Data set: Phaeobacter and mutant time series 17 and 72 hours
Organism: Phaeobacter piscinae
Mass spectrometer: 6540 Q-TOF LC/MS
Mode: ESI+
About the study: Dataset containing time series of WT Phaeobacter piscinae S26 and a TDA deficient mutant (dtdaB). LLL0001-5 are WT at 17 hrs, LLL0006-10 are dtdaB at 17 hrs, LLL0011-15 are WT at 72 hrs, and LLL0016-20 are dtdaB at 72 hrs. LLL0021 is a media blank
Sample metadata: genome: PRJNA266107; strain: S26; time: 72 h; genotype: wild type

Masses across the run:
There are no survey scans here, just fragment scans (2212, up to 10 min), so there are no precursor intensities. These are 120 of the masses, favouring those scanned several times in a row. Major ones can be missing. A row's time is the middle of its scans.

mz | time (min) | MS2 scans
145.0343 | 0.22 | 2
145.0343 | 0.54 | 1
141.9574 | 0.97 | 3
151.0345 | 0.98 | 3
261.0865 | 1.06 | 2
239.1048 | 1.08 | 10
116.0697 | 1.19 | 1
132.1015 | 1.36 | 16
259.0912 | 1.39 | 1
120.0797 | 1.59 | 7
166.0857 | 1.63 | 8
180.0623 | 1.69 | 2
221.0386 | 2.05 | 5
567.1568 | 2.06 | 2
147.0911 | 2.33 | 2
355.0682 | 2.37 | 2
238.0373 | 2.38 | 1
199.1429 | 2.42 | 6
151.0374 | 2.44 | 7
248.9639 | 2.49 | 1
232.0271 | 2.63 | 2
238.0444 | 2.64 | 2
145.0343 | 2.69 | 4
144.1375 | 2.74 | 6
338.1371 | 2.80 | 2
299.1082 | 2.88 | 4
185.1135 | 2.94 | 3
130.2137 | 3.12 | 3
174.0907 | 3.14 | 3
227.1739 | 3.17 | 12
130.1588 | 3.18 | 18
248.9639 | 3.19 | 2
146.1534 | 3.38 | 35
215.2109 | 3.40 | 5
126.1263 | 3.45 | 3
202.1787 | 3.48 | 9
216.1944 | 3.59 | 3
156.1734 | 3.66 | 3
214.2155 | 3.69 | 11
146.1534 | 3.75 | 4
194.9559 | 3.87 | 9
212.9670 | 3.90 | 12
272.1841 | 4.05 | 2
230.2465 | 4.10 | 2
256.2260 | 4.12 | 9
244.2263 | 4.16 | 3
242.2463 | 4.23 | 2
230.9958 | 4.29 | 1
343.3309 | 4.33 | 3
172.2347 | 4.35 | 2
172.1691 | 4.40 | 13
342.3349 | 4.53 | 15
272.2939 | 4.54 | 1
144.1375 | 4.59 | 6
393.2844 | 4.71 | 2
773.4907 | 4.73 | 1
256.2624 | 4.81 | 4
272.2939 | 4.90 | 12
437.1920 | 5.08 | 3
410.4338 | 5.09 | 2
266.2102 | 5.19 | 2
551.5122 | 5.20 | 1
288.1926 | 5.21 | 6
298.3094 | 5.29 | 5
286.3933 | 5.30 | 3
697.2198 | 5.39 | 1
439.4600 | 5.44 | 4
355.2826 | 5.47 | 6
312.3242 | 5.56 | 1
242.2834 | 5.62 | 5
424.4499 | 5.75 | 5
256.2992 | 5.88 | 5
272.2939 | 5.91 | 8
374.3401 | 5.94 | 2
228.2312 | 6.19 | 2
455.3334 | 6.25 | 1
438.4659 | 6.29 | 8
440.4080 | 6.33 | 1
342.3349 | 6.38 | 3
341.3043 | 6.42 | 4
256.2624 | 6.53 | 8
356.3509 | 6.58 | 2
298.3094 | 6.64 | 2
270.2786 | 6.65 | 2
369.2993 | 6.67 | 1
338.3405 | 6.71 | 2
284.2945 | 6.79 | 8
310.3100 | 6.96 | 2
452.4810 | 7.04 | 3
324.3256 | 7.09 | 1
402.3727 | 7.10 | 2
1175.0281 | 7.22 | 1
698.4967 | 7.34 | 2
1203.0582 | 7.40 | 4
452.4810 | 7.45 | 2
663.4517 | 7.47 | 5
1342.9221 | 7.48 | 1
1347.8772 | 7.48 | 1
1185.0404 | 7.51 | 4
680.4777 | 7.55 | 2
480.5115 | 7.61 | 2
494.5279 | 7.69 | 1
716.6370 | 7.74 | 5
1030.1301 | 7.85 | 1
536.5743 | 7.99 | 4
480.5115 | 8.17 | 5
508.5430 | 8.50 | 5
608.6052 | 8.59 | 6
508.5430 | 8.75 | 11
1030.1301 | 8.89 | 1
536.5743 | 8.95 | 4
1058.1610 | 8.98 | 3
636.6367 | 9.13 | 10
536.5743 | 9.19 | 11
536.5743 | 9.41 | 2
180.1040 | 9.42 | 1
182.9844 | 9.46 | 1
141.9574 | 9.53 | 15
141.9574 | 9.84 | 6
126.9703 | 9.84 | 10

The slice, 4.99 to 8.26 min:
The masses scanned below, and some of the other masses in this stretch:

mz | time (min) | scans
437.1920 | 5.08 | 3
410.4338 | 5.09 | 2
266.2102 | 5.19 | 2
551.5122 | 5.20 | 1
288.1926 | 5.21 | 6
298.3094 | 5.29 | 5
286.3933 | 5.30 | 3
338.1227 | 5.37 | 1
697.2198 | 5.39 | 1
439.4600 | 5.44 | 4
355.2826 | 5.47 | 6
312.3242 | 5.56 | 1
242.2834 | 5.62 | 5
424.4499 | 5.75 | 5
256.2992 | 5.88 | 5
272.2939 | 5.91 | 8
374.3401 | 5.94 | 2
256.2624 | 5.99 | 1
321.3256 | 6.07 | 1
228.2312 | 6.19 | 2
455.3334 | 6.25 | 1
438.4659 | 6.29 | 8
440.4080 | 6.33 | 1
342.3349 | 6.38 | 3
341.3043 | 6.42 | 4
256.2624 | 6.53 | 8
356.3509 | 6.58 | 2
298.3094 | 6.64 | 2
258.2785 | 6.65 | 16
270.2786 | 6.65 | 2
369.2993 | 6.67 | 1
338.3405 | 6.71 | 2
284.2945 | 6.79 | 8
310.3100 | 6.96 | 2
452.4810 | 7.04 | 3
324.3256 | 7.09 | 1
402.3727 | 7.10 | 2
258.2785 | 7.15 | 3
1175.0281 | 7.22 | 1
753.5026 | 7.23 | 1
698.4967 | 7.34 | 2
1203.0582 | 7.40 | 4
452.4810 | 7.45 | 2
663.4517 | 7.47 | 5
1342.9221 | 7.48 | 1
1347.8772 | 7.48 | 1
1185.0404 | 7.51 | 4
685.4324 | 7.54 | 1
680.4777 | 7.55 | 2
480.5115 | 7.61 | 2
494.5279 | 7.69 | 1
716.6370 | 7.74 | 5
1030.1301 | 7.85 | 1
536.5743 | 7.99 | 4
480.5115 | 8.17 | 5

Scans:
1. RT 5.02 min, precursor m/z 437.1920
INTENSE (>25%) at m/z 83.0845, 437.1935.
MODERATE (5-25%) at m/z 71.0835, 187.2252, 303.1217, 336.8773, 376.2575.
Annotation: Best ion formula, uncertain: C24H30NaO6+. This scan alone may not settle the call.
Assigned peaks: m/z 83.0845 C6H11+; m/z 437.1935 C24H30NaO6+ (precursor)

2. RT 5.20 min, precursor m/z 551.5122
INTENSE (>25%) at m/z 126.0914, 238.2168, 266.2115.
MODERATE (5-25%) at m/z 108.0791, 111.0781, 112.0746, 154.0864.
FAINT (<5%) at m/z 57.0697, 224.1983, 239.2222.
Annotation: Tentative formulas, best first: C34H67N2O3+, score 0.79. Top candidate: [M+H]+ of C34H66N2O3. Under C34H67N2O3+: fragment formulas: 266.2115 C16H28NO2+, 238.2168 C15H28NO+, 154.0864 C8H12NO2+, 126.0914 C7H12NO+, 112.0746 C6H10NO+, 57.0697 C4H9+.

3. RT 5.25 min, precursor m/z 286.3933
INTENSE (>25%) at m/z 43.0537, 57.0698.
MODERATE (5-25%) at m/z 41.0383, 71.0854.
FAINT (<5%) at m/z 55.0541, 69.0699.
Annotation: Small ions: 71.0854 C5H11+, 57.0698 C4H9+, 43.0537 C3H7+, 41.0383 C3H5+.

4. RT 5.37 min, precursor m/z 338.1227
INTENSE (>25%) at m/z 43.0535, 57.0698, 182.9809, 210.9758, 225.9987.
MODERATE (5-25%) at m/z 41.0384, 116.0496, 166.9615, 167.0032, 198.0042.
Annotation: Tentative formulas, best first: C17H24NO2S2+, score 0.53. Top candidate: [M+H]+ of C17H23NO2S2. Under C17H24NO2S2+: fragment formulas: 225.9987 C9H8NO2S2+, 198.0042 C8H8NOS2+, 116.0496 C8H6N+, 57.0698 C4H9+, 43.0535 C3H7+, 41.0384 C3H5+.

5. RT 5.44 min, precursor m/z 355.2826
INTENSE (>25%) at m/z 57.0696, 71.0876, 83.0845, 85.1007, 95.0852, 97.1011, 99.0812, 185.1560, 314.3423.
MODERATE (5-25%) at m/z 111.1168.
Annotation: Best ion formula, uncertain: C21H39O4+.
Assigned peaks: m/z 57.0696 C4H9+; m/z 83.0845 C6H11+; m/z 85.1007 C6H13+; m/z 95.0852 C7H11+; m/z 97.1011 C7H13+; m/z 99.0812 C6H11O+; m/z 111.1168 C8H15+

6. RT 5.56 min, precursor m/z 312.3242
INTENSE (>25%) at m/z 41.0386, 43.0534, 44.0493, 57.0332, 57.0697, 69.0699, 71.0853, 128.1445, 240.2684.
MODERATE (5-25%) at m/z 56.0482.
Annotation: Likely formula C20H41NO ([M+H]+, ion C20H42NO+).
Assigned peaks: m/z 41.0386 C3H5+; m/z 43.0534 C3H7+; m/z 44.0493 C2H6N+; m/z 57.0332 C3H5O+; m/z 57.0697 C4H9+; m/z 69.0699 C5H9+; m/z 71.0853 C5H11+; m/z 240.2684 C16H34N+ (C4H8O lost)

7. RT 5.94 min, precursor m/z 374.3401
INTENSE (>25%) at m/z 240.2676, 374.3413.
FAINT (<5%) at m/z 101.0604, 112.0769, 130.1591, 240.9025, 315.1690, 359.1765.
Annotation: Best ion formula, uncertain: C25H44NO+.
Assigned peaks: m/z 240.2676 C16H34N+; m/z 374.3413 C25H44NO+ (precursor)

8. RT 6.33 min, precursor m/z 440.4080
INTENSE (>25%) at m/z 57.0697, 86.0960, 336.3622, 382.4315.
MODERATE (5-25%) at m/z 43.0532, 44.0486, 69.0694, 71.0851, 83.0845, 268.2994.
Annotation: Likely formula C27H53NO3 ([M+H]+, ion C27H54NO3+).
Assigned peaks: m/z 43.0532 C3H7+; m/z 44.0486 C2H6N+; m/z 57.0697 C4H9+; m/z 69.0694 C5H9+; m/z 71.0851 C5H11+; m/z 83.0845 C6H11+; m/z 86.0960 C5H12N+; m/z 268.2994 C18H38N+; m/z 336.3622 C23H46N+

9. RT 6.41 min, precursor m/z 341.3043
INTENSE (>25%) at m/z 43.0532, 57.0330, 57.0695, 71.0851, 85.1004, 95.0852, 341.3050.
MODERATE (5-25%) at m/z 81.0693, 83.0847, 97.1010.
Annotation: Likely the lipid MG 18:0 (C21H42O4, [M+H-H2O]+).
Assigned peaks: m/z 43.0532 C3H7+; m/z 57.0330 C3H5O+; m/z 57.0695 C4H9+; m/z 71.0851 C5H11+; m/z 81.0693 C6H9+; m/z 83.0847 C6H11+; m/z 85.1004 C6H13+; m/z 95.0852 C7H11+; m/z 97.1010 C7H13+; m/z 341.3050 C21H41O3+ (precursor)

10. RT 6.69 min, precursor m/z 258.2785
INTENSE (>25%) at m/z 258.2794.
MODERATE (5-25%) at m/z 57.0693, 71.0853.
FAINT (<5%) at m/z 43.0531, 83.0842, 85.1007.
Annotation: Best ion formula, uncertain: C16H36NO+.
Assigned peaks: m/z 43.0531 C3H7+; m/z 57.0693 C4H9+; m/z 71.0853 C5H11+; m/z 85.1007 C6H13+; m/z 258.2794 C16H36NO+ (precursor)

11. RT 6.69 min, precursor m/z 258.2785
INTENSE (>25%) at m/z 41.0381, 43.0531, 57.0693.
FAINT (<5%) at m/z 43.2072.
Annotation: The ion is C16H36NO+.
Assigned peaks: m/z 41.0381 C3H5+; m/z 43.0531 C3H7+; m/z 57.0693 C4H9+

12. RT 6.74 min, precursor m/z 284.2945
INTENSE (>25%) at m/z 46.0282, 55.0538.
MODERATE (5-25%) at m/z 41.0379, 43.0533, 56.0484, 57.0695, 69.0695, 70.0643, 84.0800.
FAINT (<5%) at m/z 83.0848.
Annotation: Best ion formula, uncertain: C18H38NO+. This scan alone may not settle the call.
Chance of each structure for C18H37NO [M+H]+: Dodecanamide, N-hexyl-, CCCCCCCCCCCC(=O)NCCCCCC, p=30%; N-hexadecylacetamide, CCCCCCCCCCCCCCCCNC(C)=O, p=3%; something else, p=67%
Assigned peaks: m/z 41.0379 C3H5+; m/z 43.0533 C3H7+; m/z 46.0282 CH4NO+; m/z 55.0538 C4H7+; m/z 56.0484 C3H6N+; m/z 57.0695 C4H9+; m/z 69.0695 C5H9+; m/z 70.0643 C4H8N+; m/z 84.0800 C5H10N+

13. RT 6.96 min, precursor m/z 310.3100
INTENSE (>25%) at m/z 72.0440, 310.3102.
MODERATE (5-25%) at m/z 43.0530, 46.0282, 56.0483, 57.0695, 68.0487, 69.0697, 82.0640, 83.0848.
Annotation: Likely formula C20H39NO ([M+H]+, ion C20H40NO+).
Chance of each structure for C20H39NO [M+H]+: CCCCCCCCCCCCCCCCCC=CC=NO (in silico), p=9%; CC(=CC=NO)CCCC(C)CCCC(C)CCCC(C)C, p=9%; something else, p=82%
Assigned peaks: m/z 43.0530 C3H7+; m/z 46.0282 CH4NO+; m/z 56.0483 C3H6N+; m/z 57.0695 C4H9+; m/z 68.0487 C4H6N+; m/z 69.0697 C5H9+; m/z 72.0440 C3H6NO+; m/z 82.0640 C5H8N+; m/z 83.0848 C6H11+; m/z 310.3102 C20H40NO+ (precursor)

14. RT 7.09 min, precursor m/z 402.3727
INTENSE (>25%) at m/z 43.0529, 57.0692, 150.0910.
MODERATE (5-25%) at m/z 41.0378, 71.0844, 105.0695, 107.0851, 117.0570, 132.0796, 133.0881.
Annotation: Best ion formula, uncertain: C27H48NO+.
Assigned peaks: m/z 41.0378 C3H5+; m/z 57.0692 C4H9+; m/z 71.0844 C5H11+; m/z 105.0695 C8H9+; m/z 107.0851 C8H11+; m/z 132.0796 C9H10N+; m/z 150.0910 C9H12NO+

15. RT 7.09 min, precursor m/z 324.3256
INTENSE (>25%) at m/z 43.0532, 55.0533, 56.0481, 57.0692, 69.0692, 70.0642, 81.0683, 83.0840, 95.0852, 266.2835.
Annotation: Best ion formula, uncertain: C21H42NO+.
Assigned peaks: m/z 43.0532 C3H7+; m/z 55.0533 C4H7+; m/z 57.0692 C4H9+; m/z 69.0692 C5H9+; m/z 70.0642 C4H8N+; m/z 95.0852 C7H11+; m/z 266.2835 C18H36N+ (C3H6O lost)

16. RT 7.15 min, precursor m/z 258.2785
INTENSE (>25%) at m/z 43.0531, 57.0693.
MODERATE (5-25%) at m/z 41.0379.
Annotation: The ion is C16H36NO+.
Assigned peaks: m/z 41.0379 C3H5+; m/z 43.0531 C3H7+; m/z 57.0693 C4H9+

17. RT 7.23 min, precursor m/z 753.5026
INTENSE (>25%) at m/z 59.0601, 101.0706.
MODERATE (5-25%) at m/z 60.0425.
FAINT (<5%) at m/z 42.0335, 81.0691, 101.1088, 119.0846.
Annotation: Small ions: 101.0706 C4H9N2O+, 59.0601 C2H7N2+.

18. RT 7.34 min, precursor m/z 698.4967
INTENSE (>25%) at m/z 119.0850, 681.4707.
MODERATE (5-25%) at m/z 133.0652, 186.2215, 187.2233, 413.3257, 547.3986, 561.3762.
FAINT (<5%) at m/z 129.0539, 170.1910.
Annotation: Best ion formula, uncertain: C42H68NO7+.
Chance of each structure for C42H64O7 [M+NH4]+: CCCCCCCCCCCCCCCCCC(=O)OCC(O)C1OC(c2ccc(C)c(C)c2)OC2COC(c3ccc(C)c(C)c3)OC21, p=33%; something else, p=67%
Assigned peaks: m/z 119.0850 C9H11+; m/z 133.0652 C9H9O+; m/z 186.2215 C12H28N+; m/z 413.3257 C24H45O5+; m/z 547.3986 C33H55O6+; m/z 561.3762 C33H53O7+; m/z 681.4707 C42H65O7+ (NH3 lost)

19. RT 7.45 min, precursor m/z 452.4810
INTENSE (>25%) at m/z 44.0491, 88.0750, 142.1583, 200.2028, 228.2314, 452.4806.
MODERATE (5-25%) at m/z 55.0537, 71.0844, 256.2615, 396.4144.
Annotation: The ion is C30H62NO+.
Chance of each structure for C30H61NO [M+H]+: N-octadecyldodecanamide, CCCCCCCCCCCCCCCCCCNC(=O)CCCCCCCCCCC, p=26%; N-octyldocosanamide, CCCCCCCCCCCCCCCCCCCCCC(=O)NCCCCCCCC, p=5%; N-dodecyloctadecanamide, CCCCCCCCCCCCCCCCCC(=O)NCCCCCCCCCCCC, p=3%; N,N-dibutyldocosanamide, CCCCCCCCCCCCCCCCCCCCCC(=O)N(CCCC)CCCC, p=3%; N-tetradecylhexadecanamide, CCCCCCCCCCCCCCCC(=O)NCCCCCCCCCCCCCC, p=3%; something else, p=60%
Assigned peaks: m/z 44.0491 C2H6N+; m/z 55.0537 C4H7+; m/z 71.0844 C5H11+; m/z 88.0750 C4H10NO+; m/z 142.1583 C9H20N+; m/z 228.2314 C14H30NO+; m/z 256.2615 C16H34NO+; m/z 452.4806 C30H62NO+ (precursor)

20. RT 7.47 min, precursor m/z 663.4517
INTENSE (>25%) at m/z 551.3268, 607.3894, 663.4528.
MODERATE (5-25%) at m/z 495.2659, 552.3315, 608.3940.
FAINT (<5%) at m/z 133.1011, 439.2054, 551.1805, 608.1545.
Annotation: Formula C42H63O4P, ion [M+H]+. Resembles Tris(2,4-di-tert-butylphenyl)phosphate (CC(C)(C)c1ccc(OP(=O)(Oc2ccc(C(C)(C)C)cc2C(C)(C)C)Oc2ccc(C(C)(C)C)cc2C(C)(C)C)c(C(C)(C)C)c1) but not peak for peak; possibly an isomer.
Assigned peaks: m/z 439.2054 C26H32O4P+; m/z 495.2659 C30H40O4P+; m/z 551.3268 C34H48O4P+; m/z 607.3894 C38H56O4P+ (C4H8 lost); m/z 663.4528 C42H64O4P+ (precursor)

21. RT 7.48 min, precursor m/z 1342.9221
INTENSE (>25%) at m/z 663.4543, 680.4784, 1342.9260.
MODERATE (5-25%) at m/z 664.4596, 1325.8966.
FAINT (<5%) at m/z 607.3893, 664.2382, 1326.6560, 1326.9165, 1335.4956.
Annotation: Comes out with scan 20, and together they fit one molecule, C42H63O4P, as [M+H]+ there and [2M+NH4]+ here. The ion is then C84H130NO8P2+.

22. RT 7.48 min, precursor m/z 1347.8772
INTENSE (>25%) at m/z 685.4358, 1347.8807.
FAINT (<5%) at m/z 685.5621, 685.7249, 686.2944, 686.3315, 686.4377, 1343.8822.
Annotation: Elutes with scan 20, and the two masses fit one molecule, C42H63O4P, as [M+H]+ there and [2M+Na]+ here. That would make the ion C84H126NaO8P2+.

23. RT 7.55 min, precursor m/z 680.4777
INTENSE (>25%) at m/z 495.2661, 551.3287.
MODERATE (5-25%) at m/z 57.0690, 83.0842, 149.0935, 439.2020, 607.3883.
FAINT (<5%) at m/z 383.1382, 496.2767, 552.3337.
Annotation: Comes out with scan 20, and the two masses fit one molecule, C42H63O4P, as [M+H]+ there and [M+NH4]+ here. Tentatively Tris(2,4-di-tert-butylphenyl)phosphate, CC(C)(C)c1ccc(OP(=O)(Oc2ccc(C(C)(C)C)cc2C(C)(C)C)Oc2ccc(C(C)(C)C)cc2C(C)(C)C)c(C(C)(C)C)c1 or a related isomer (C42H63O4P, [M+NH4]+).
Chance of each structure for C42H63O4P [M+NH4]+: Tris(2,4-di-tert-butylphenyl)phosphate, CC(C)(C)c1ccc(OP(=O)(Oc2ccc(C(C)(C)C)cc2C(C)(C)C)Oc2ccc(C(C)(C)C)cc2C(C)(C)C)c(C(C)(C)C)c1, p=45%; tris(3,5-ditert-butylphenyl) phosphate, CC(C)(C)c1cc(OP(=O)(Oc2cc(C(C)(C)C)cc(C(C)(C)C)c2)Oc2cc(C(C)(C)C)cc(C(C)(C)C)c2)cc(C(C)(C)C)c1, p=3%; something else, p=52%
Assigned peaks: m/z 57.0690 C4H9+; m/z 383.1382 C22H24O4P+; m/z 439.2020 C26H32O4P+; m/z 495.2661 C30H40O4P+; m/z 551.3287 C34H48O4P+; m/z 607.3883 C38H56O4P+ (C4H11N lost)

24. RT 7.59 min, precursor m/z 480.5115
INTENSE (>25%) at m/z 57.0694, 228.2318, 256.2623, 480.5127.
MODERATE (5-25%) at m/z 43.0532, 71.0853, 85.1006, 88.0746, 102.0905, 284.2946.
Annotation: Best ion formula, uncertain: C32H66NO+. This scan alone may not settle the call.
Chance of each structure for C32H65NO [M+H]+: N-octadecyltetradecanamide, CCCCCCCCCCCCCCCCCCNC(=O)CCCCCCCCCCCCC, p=24%; N-hexadecylhexadecanamide, CCCCCCCCCCCCCCCCNC(=O)CCCCCCCCCCCCCCC, p=17%; something else, p=59%
Assigned peaks: m/z 43.0532 C3H7+; m/z 57.0694 C4H9+; m/z 71.0853 C5H11+; m/z 85.1006 C6H13+; m/z 88.0746 C4H10NO+; m/z 102.0905 C5H12NO+; m/z 228.2318 C14H30NO+; m/z 256.2623 C16H34NO+; m/z 284.2946 C18H38NO+; m/z 480.5127 C32H66NO+ (precursor)

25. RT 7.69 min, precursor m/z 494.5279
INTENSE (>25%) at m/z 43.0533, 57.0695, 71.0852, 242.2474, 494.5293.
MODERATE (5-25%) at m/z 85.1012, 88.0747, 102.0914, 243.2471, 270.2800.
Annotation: Likely formula C33H67NO ([M+H]+, ion C33H68NO+).
Assigned peaks: m/z 43.0533 C3H7+; m/z 57.0695 C4H9+; m/z 71.0852 C5H11+; m/z 85.1012 C6H13+; m/z 88.0747 C4H10NO+; m/z 102.0914 C5H12NO+; m/z 242.2474 C15H32NO+; m/z 270.2800 C17H36NO+; m/z 494.5293 C33H68NO+ (precursor)

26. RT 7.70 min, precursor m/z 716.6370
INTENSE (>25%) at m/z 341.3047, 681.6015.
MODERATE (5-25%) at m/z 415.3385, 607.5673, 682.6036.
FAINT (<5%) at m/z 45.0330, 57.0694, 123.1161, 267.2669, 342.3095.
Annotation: Likely formula C42H82O7 ([M+NH4]+, ion C42H86NO7+). Likely class: Glycerolipids.
Chance of each structure for C42H82O7 [M+NH4]+: CCCCCCCCCCCCCCCCCC(=O)OCC(O)COCC(O)COC(=O)CCCCCCCCCCCCCCCCC, p=12%; CCCCCCCCCCCCCCCCCC(=O)OCC(COCC(O)CO)OC(=O)CCCCCCCCCCCCCCCCC, p=7%; CCCCCCCCCCCCCCCCCC(=O)OC(CO)COCC(CO)OC(=O)CCCCCCCCCCCCCCCCC, p=6%; CCCCCCCCCCCCCCCCCC(=O)OCC(O)COCC(CO)OC(=O)CCCCCCCCCCCCCCCCC, p=4%; CCCCCCCCCCCCCCCCCC(=O)OCC(COC(=O)CCCCCCCCCCCCCCCCC)OCC(O)CO (in silico), p=3%; something else, p=68%
Assigned peaks: m/z 123.1161 C9H15+; m/z 267.2669 C18H35O+; m/z 341.3047 C21H41O3+; m/z 415.3385 C24H47O5+; m/z 607.5673 C39H75O4+; m/z 681.6015 C42H81O6+ (H2O + NH3 lost)

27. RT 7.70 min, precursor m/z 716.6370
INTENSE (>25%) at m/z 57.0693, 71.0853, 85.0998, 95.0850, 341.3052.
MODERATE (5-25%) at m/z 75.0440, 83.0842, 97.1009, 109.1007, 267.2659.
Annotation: Likely formula C42H82O7 ([M+NH4]+, ion C42H86NO7+).
Chance of each structure for C42H82O7 [M+NH4]+: CCCCCCCCCCCCCCCCCC(=O)OCC(COCC(O)CO)OC(=O)CCCCCCCCCCCCCCCCC, p=16%; CCCCCCCCCCCCCCCCCC(=O)OCC(COC(=O)CCCCCCCCCCCCCCCCC)OCC(O)CO (in silico), p=6%; CCCCCCCCCCCCCCCCCC(=O)OCC(O)COCC(CO)OC(=O)CCCCCCCCCCCCCCCCC, p=5%; CC(C)CCCCCCCCCCCCCCC(=O)OCC(O)COCC(O)COC(=O)CCCCCCCCCCCCCCC(C)C, p=5%; CCCCCCCCCCCCCCCCCC(=O)OCC(O)COCC(O)COC(=O)CCCCCCCCCCCCCCCCC, p=4%; something else, p=64%
Assigned peaks: m/z 57.0693 C4H9+; m/z 71.0853 C5H11+; m/z 75.0440 C3H7O2+; m/z 95.0850 C7H11+; m/z 97.1009 C7H13+; m/z 109.1007 C8H13+; m/z 341.3052 C21H41O3+

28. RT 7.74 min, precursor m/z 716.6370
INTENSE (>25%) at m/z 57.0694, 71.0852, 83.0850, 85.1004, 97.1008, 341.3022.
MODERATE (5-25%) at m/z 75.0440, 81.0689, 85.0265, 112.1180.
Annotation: Likely formula C42H82O7 ([M+NH4]+, ion C42H86NO7+). Likely class: Glycerolipids.
Chance of each structure for C42H82O7 [M+NH4]+: CCCCCCCCCCCCCCCCCC(=O)OCC(COCC(O)CO)OC(=O)CCCCCCCCCCCCCCCCC, p=16%; CCCCCCCCCCCCCCCCCC(=O)OCC(COC(=O)CCCCCCCCCCCCCCCCC)OCC(O)CO (in silico), p=6%; CCCCCCCCCCCCCCCCCC(=O)OCC(O)COCC(CO)OC(=O)CCCCCCCCCCCCCCCCC, p=5%; CC(C)CCCCCCCCCCCCCCC(=O)OCC(O)COCC(O)COC(=O)CCCCCCCCCCCCCCC(C)C, p=5%; CCCCCCCCCCCCCCCCCC(=O)OCC(O)COCC(O)COC(=O)CCCCCCCCCCCCCCCCC, p=4%; something else, p=64%
Assigned peaks: m/z 57.0694 C4H9+; m/z 71.0852 C5H11+; m/z 75.0440 C3H7O2+; m/z 81.0689 C6H9+; m/z 83.0850 C6H11+; m/z 85.1004 C6H13+; m/z 97.1008 C7H13+; m/z 341.3022 C21H41O3+

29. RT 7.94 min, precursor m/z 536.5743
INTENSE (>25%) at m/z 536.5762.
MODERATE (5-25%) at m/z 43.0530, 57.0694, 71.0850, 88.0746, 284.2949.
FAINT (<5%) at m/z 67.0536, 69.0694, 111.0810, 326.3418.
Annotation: Likely formula C36H73NO ([M+H]+, ion C36H74NO+). Likely class: Fatty Acyls.
Assigned peaks: m/z 43.0530 C3H7+; m/z 57.0694 C4H9+; m/z 67.0536 C5H7+; m/z 69.0694 C5H9+; m/z 71.0850 C5H11+; m/z 88.0746 C4H10NO+; m/z 111.0810 C7H11O+; m/z 284.2949 C18H38NO+; m/z 326.3418 C21H44NO+; m/z 536.5762 C36H74NO+ (precursor)

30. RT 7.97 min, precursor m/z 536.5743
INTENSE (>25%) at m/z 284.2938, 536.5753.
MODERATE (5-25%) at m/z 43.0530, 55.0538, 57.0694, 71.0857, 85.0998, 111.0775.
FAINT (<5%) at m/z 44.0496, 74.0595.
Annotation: Likely formula C36H73NO ([M+H]+, ion C36H74NO+).
Chance of each structure for C36H73NO [M+H]+: N-octadecyloctadecanamide, CCCCCCCCCCCCCCCCCCNC(=O)CCCCCCCCCCCCCCCCC, p=34%; N-octadecyloctadecan-1-imine oxide, CCCCCCCCCCCCCCCCCC=[N+]([O-])CCCCCCCCCCCCCCCCCC, p=7%; 16-methyl-N-(16-methylheptadecyl)heptadecanamide, CC(C)CCCCCCCCCCCCCCCNC(=O)CCCCCCCCCCCCCCC(C)C, p=5%; CCCCCCCCCCCCCCCCCCN(C=O)CCCCCCCCCCCCCCCCC (in silico), p=4%; something else, p=50%
Assigned peaks: m/z 44.0496 C2H6N+; m/z 55.0538 C4H7+; m/z 57.0694 C4H9+; m/z 71.0857 C5H11+; m/z 74.0595 C3H8NO+; m/z 284.2938 C18H38NO+; m/z 536.5753 C36H74NO+ (precursor)

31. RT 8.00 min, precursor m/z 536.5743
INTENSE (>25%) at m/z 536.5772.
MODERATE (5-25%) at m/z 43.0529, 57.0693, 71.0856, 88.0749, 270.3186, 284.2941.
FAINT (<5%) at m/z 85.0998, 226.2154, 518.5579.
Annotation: Likely formula C36H73NO ([M+H]+, ion C36H74NO+).
Chance of each structure for C36H73NO [M+H]+: N-octadecyloctadecanamide, CCCCCCCCCCCCCCCCCCNC(=O)CCCCCCCCCCCCCCCCC, p=34%; N-octadecyloctadecan-1-imine oxide, CCCCCCCCCCCCCCCCCC=[N+]([O-])CCCCCCCCCCCCCCCCCC, p=7%; 16-methyl-N-(16-methylheptadecyl)heptadecanamide, CC(C)CCCCCCCCCCCCCCCNC(=O)CCCCCCCCCCCCCCC(C)C, p=5%; CCCCCCCCCCCCCCCCCCN(C=O)CCCCCCCCCCCCCCCCC (in silico), p=4%; something else, p=50%
Assigned peaks: m/z 57.0693 C4H9+; m/z 71.0856 C5H11+; m/z 88.0749 C4H10NO+; m/z 226.2154 C14H28NO+; m/z 284.2941 C18H38NO+; m/z 536.5772 C36H74NO+ (precursor)

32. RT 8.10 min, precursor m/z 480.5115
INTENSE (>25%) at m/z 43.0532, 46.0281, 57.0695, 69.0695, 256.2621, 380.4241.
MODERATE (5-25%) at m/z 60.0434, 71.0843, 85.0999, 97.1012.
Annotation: Likely formula C32H65NO ([M+H]+, ion C32H66NO+).
Chance of each structure for C32H65NO [M+H]+: CCCCCCCCCCCCCCCCN(C=O)CCCCCCCCCCCCCCC (in silico), p=16%; N-hexadecylhexadecanamide, CCCCCCCCCCCCCCCCNC(=O)CCCCCCCCCCCCCCC, p=3%; something else, p=81%
Assigned peaks: m/z 43.0532 C3H7+; m/z 46.0281 CH4NO+; m/z 57.0695 C4H9+; m/z 60.0434 C2H6NO+; m/z 69.0695 C5H9+; m/z 71.0843 C5H11+; m/z 97.1012 C7H13+; m/z 256.2621 C16H34NO+; m/z 380.4241 C26H54N+

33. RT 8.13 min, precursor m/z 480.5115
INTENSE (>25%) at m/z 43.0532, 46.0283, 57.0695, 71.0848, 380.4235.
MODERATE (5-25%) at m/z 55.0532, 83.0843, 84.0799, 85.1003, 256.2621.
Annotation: Likely formula C32H65NO ([M+H]+, ion C32H66NO+).
Chance of each structure for C32H65NO [M+H]+: CCCCCCCCCCCCCCCCN(C=O)CCCCCCCCCCCCCCC (in silico), p=16%; N-hexadecylhexadecanamide, CCCCCCCCCCCCCCCCNC(=O)CCCCCCCCCCCCCCC, p=3%; something else, p=81%
Assigned peaks: m/z 43.0532 C3H7+; m/z 46.0283 CH4NO+; m/z 55.0532 C4H7+; m/z 57.0695 C4H9+; m/z 71.0848 C5H11+; m/z 83.0843 C6H11+; m/z 84.0799 C5H10N+; m/z 85.1003 C6H13+; m/z 256.2621 C16H34NO+; m/z 380.4235 C26H54N+

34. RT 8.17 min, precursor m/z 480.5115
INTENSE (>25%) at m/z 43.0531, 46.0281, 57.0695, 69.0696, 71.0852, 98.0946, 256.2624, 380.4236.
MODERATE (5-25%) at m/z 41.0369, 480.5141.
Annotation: Likely formula C32H65NO ([M+H]+, ion C32H66NO+).
Chance of each structure for C32H65NO [M+H]+: CCCCCCCCCCCCCCCCN(C=O)CCCCCCCCCCCCCCC (in silico), p=16%; N-hexadecylhexadecanamide, CCCCCCCCCCCCCCCCNC(=O)CCCCCCCCCCCCCCC, p=3%; something else, p=81%
Assigned peaks: m/z 43.0531 C3H7+; m/z 46.0281 CH4NO+; m/z 57.0695 C4H9+; m/z 69.0696 C5H9+; m/z 71.0852 C5H11+; m/z 256.2624 C16H34NO+; m/z 380.4236 C26H54N+; m/z 480.5141 C32H66NO+ (precursor)

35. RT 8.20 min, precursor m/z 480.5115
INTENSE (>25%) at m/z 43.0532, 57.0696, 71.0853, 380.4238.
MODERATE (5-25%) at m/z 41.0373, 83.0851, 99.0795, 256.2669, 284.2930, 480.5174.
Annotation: Likely formula C32H65NO ([M+H]+, ion C32H66NO+).
Chance of each structure for C32H65NO [M+H]+: CCCCCCCCCCCCCCCCN(C=O)CCCCCCCCCCCCCCC (in silico), p=16%; N-hexadecylhexadecanamide, CCCCCCCCCCCCCCCCNC(=O)CCCCCCCCCCCCCCC, p=3%; something else, p=81%
Assigned peaks: m/z 43.0532 C3H7+; m/z 57.0696 C4H9+; m/z 71.0853 C5H11+; m/z 83.0851 C6H11+; m/z 99.0795 C6H11O+; m/z 284.2930 C18H38NO+; m/z 380.4238 C26H54N+; m/z 480.5174 C32H66NO+ (precursor)

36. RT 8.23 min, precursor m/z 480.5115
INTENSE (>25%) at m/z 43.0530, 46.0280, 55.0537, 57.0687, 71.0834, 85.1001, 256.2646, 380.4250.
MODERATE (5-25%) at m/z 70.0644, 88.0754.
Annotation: Likely formula C32H65NO ([M+H]+, ion C32H66NO+).
Chance of each structure for C32H65NO [M+H]+: CCCCCCCCCCCCCCCCN(C=O)CCCCCCCCCCCCCCC (in silico), p=16%; N-hexadecylhexadecanamide, CCCCCCCCCCCCCCCCNC(=O)CCCCCCCCCCCCCCC, p=3%; something else, p=81%
Assigned peaks: m/z 46.0280 CH4NO+; m/z 55.0537 C4H7+; m/z 57.0687 C4H9+; m/z 70.0644 C4H8N+; m/z 85.1001 C6H13+; m/z 88.0754 C4H10NO+; m/z 256.2646 C16H34NO+; m/z 380.4250 C26H54N+

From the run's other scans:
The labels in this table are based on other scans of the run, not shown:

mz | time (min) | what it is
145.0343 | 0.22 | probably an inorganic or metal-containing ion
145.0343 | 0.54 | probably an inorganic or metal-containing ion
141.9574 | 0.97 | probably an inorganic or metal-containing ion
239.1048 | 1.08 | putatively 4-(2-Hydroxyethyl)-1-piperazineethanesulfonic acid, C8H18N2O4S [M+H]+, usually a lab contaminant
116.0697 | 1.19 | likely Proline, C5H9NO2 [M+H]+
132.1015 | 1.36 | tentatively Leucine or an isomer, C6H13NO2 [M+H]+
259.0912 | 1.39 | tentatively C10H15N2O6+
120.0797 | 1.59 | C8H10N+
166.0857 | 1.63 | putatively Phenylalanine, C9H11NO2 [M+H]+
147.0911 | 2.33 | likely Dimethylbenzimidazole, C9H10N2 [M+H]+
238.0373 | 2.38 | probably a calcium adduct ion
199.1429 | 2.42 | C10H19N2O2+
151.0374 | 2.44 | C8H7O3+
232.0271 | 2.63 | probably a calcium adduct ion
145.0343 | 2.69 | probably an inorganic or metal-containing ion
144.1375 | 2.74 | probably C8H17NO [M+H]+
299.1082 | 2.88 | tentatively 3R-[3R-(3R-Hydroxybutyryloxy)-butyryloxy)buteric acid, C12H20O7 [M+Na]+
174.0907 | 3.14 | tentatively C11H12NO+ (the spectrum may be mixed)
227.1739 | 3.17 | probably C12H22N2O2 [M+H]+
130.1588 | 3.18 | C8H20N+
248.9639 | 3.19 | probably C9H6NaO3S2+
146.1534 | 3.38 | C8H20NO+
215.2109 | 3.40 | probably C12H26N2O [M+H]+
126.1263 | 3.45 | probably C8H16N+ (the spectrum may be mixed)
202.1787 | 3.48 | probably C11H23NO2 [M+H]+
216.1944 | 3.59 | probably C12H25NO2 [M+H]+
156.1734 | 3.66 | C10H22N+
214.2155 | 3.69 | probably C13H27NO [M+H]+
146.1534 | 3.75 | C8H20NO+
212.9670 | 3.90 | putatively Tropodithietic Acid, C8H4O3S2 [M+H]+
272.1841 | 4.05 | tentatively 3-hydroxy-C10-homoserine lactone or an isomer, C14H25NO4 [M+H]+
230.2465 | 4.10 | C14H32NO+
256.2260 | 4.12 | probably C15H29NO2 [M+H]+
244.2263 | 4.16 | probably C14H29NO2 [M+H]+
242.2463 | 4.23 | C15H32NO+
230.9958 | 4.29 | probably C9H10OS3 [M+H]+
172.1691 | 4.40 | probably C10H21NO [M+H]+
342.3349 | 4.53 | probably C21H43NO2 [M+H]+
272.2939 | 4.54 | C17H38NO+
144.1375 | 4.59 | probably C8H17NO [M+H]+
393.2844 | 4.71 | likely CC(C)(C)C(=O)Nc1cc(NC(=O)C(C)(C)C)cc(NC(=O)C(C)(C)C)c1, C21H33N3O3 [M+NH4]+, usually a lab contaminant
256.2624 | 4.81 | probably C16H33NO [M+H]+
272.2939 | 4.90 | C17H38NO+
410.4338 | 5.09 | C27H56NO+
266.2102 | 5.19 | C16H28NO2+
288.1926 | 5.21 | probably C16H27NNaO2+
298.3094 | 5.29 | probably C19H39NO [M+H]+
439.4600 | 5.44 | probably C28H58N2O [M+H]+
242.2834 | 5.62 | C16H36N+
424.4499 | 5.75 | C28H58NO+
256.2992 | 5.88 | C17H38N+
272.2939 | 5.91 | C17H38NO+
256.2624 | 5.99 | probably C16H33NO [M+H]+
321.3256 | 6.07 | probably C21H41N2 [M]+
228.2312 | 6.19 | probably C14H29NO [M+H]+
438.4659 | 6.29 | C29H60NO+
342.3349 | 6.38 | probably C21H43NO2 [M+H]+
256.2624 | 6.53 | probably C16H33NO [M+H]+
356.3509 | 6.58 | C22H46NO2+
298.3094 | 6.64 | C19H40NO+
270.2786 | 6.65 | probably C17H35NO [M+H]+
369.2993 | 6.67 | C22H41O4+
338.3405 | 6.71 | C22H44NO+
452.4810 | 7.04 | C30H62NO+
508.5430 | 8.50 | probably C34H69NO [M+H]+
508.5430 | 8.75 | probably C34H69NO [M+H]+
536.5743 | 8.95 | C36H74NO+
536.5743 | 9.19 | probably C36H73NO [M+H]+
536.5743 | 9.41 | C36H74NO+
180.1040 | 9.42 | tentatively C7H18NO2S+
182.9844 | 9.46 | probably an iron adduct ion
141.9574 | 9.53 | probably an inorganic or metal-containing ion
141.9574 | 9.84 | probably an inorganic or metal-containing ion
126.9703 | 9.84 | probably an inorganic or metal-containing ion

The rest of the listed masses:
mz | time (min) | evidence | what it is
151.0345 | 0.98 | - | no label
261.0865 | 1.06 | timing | probably [M+Na]+ of the molecule that gives 239.1048 (C8H18N2O4S), usually a lab contaminant
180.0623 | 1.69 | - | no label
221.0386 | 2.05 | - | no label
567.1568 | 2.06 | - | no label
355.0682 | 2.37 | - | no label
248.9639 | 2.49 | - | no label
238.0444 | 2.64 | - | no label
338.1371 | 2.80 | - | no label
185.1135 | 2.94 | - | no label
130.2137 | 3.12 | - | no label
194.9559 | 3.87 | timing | probably [M+H-H2O]+ of the molecule that gives 212.9670 (putatively Tropodithietic Acid)
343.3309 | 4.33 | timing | probably [2M+H]+ of the molecule that gives 172.1691 (C10H21NO)
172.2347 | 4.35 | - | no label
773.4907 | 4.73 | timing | probably [2M+Na]+ of the molecule that gives 393.2844 (C21H33N3O3), usually a lab contaminant
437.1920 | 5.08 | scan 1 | tentatively C24H30NaO6+
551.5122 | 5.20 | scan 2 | no label
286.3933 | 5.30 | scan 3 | no label
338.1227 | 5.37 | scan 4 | no label
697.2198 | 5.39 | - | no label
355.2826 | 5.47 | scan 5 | tentatively C21H39O4+
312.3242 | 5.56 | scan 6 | probably C20H41NO [M+H]+
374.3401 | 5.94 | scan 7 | tentatively C25H44NO+
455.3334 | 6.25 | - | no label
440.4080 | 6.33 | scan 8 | probably C27H53NO3 [M+H]+
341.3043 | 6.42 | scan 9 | likely MG 18:0, C21H42O4 [M+H-H2O]+
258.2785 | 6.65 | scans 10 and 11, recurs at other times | tentatively C16H36NO+ (perhaps background, or a peak's tail)
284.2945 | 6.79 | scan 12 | tentatively C18H38NO+
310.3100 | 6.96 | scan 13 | probably C20H39NO [M+H]+
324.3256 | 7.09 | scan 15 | tentatively C21H42NO+
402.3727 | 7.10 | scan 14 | tentatively C27H48NO+
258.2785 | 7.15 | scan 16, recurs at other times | C16H36NO+ (perhaps background, or a peak's tail)
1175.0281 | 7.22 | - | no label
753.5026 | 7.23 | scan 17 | no label
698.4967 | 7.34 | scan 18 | tentatively C42H68NO7+
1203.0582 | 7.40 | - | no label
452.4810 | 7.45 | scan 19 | C30H62NO+
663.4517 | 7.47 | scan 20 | tentatively Tris(2,4-di-tert-butylphenyl)phosphate or an isomer, C42H63O4P [M+H]+, usually a lab contaminant
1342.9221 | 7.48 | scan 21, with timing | probably [2M+NH4]+ of the molecule that gives 663.4517 (tentatively Tris(2,4-di-tert-butylphenyl)phosphate or an isomer), usually a lab contaminant
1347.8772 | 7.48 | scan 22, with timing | probably [2M+Na]+ of the molecule that gives 663.4517 (tentatively Tris(2,4-di-tert-butylphenyl)phosphate or an isomer), usually a lab contaminant
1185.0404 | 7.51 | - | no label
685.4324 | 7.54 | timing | probably [M+Na]+ of the molecule that gives 663.4517 (tentatively Tris(2,4-di-tert-butylphenyl)phosphate or an isomer), usually a lab contaminant
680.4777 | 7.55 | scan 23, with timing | probably [M+NH4]+ of the molecule that gives 663.4517 (tentatively Tris(2,4-di-tert-butylphenyl)phosphate or an isomer), usually a lab contaminant
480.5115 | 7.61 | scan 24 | tentatively C32H66NO+
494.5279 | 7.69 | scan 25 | probably C33H67NO [M+H]+
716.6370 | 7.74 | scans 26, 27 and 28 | probably C42H82O7 [M+NH4]+
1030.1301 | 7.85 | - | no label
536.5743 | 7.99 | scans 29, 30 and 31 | probably C36H73NO [M+H]+
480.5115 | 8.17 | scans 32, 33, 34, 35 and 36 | probably C32H65NO [M+H]+
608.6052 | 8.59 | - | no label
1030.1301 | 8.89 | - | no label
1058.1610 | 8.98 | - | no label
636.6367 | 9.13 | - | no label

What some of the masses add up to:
- At 1.08 min, 2 masses probably come from one molecule, putatively 4-(2-Hydroxyethyl)-1-piperazineethanesulfonic acid (C8H18N2O4S), usually a lab contaminant: 239.1048 [M+H]+ and 261.0865 [M+Na]+.
- At 3.90 min, 2 masses probably come from one molecule, putatively Tropodithietic Acid (C8H4O3S2): 212.9670 [M+H]+ and 194.9559 [M+H-H2O]+.
- At 4.40 min, 2 masses probably come from one molecule, C10H21NO: 172.1691 [M+H]+ and 343.3309 [2M+H]+.
- At 4.71 min, 2 masses probably come from one molecule, likely CC(C)(C)C(=O)Nc1cc(NC(=O)C(C)(C)C)cc(NC(=O)C(C)(C)C)c1 (C21H33N3O3), usually a lab contaminant: 393.2844 [M+NH4]+ and 773.4907 [2M+Na]+.
- At 7.47 min, 5 masses probably come from one molecule, tentatively Tris(2,4-di-tert-butylphenyl)phosphate or an isomer (C42H63O4P), usually a lab contaminant: 663.4517 [M+H]+, 685.4324 [M+Na]+, 680.4777 [M+NH4]+, 1347.8772 [2M+Na]+ and 1342.9221 [2M+NH4]+.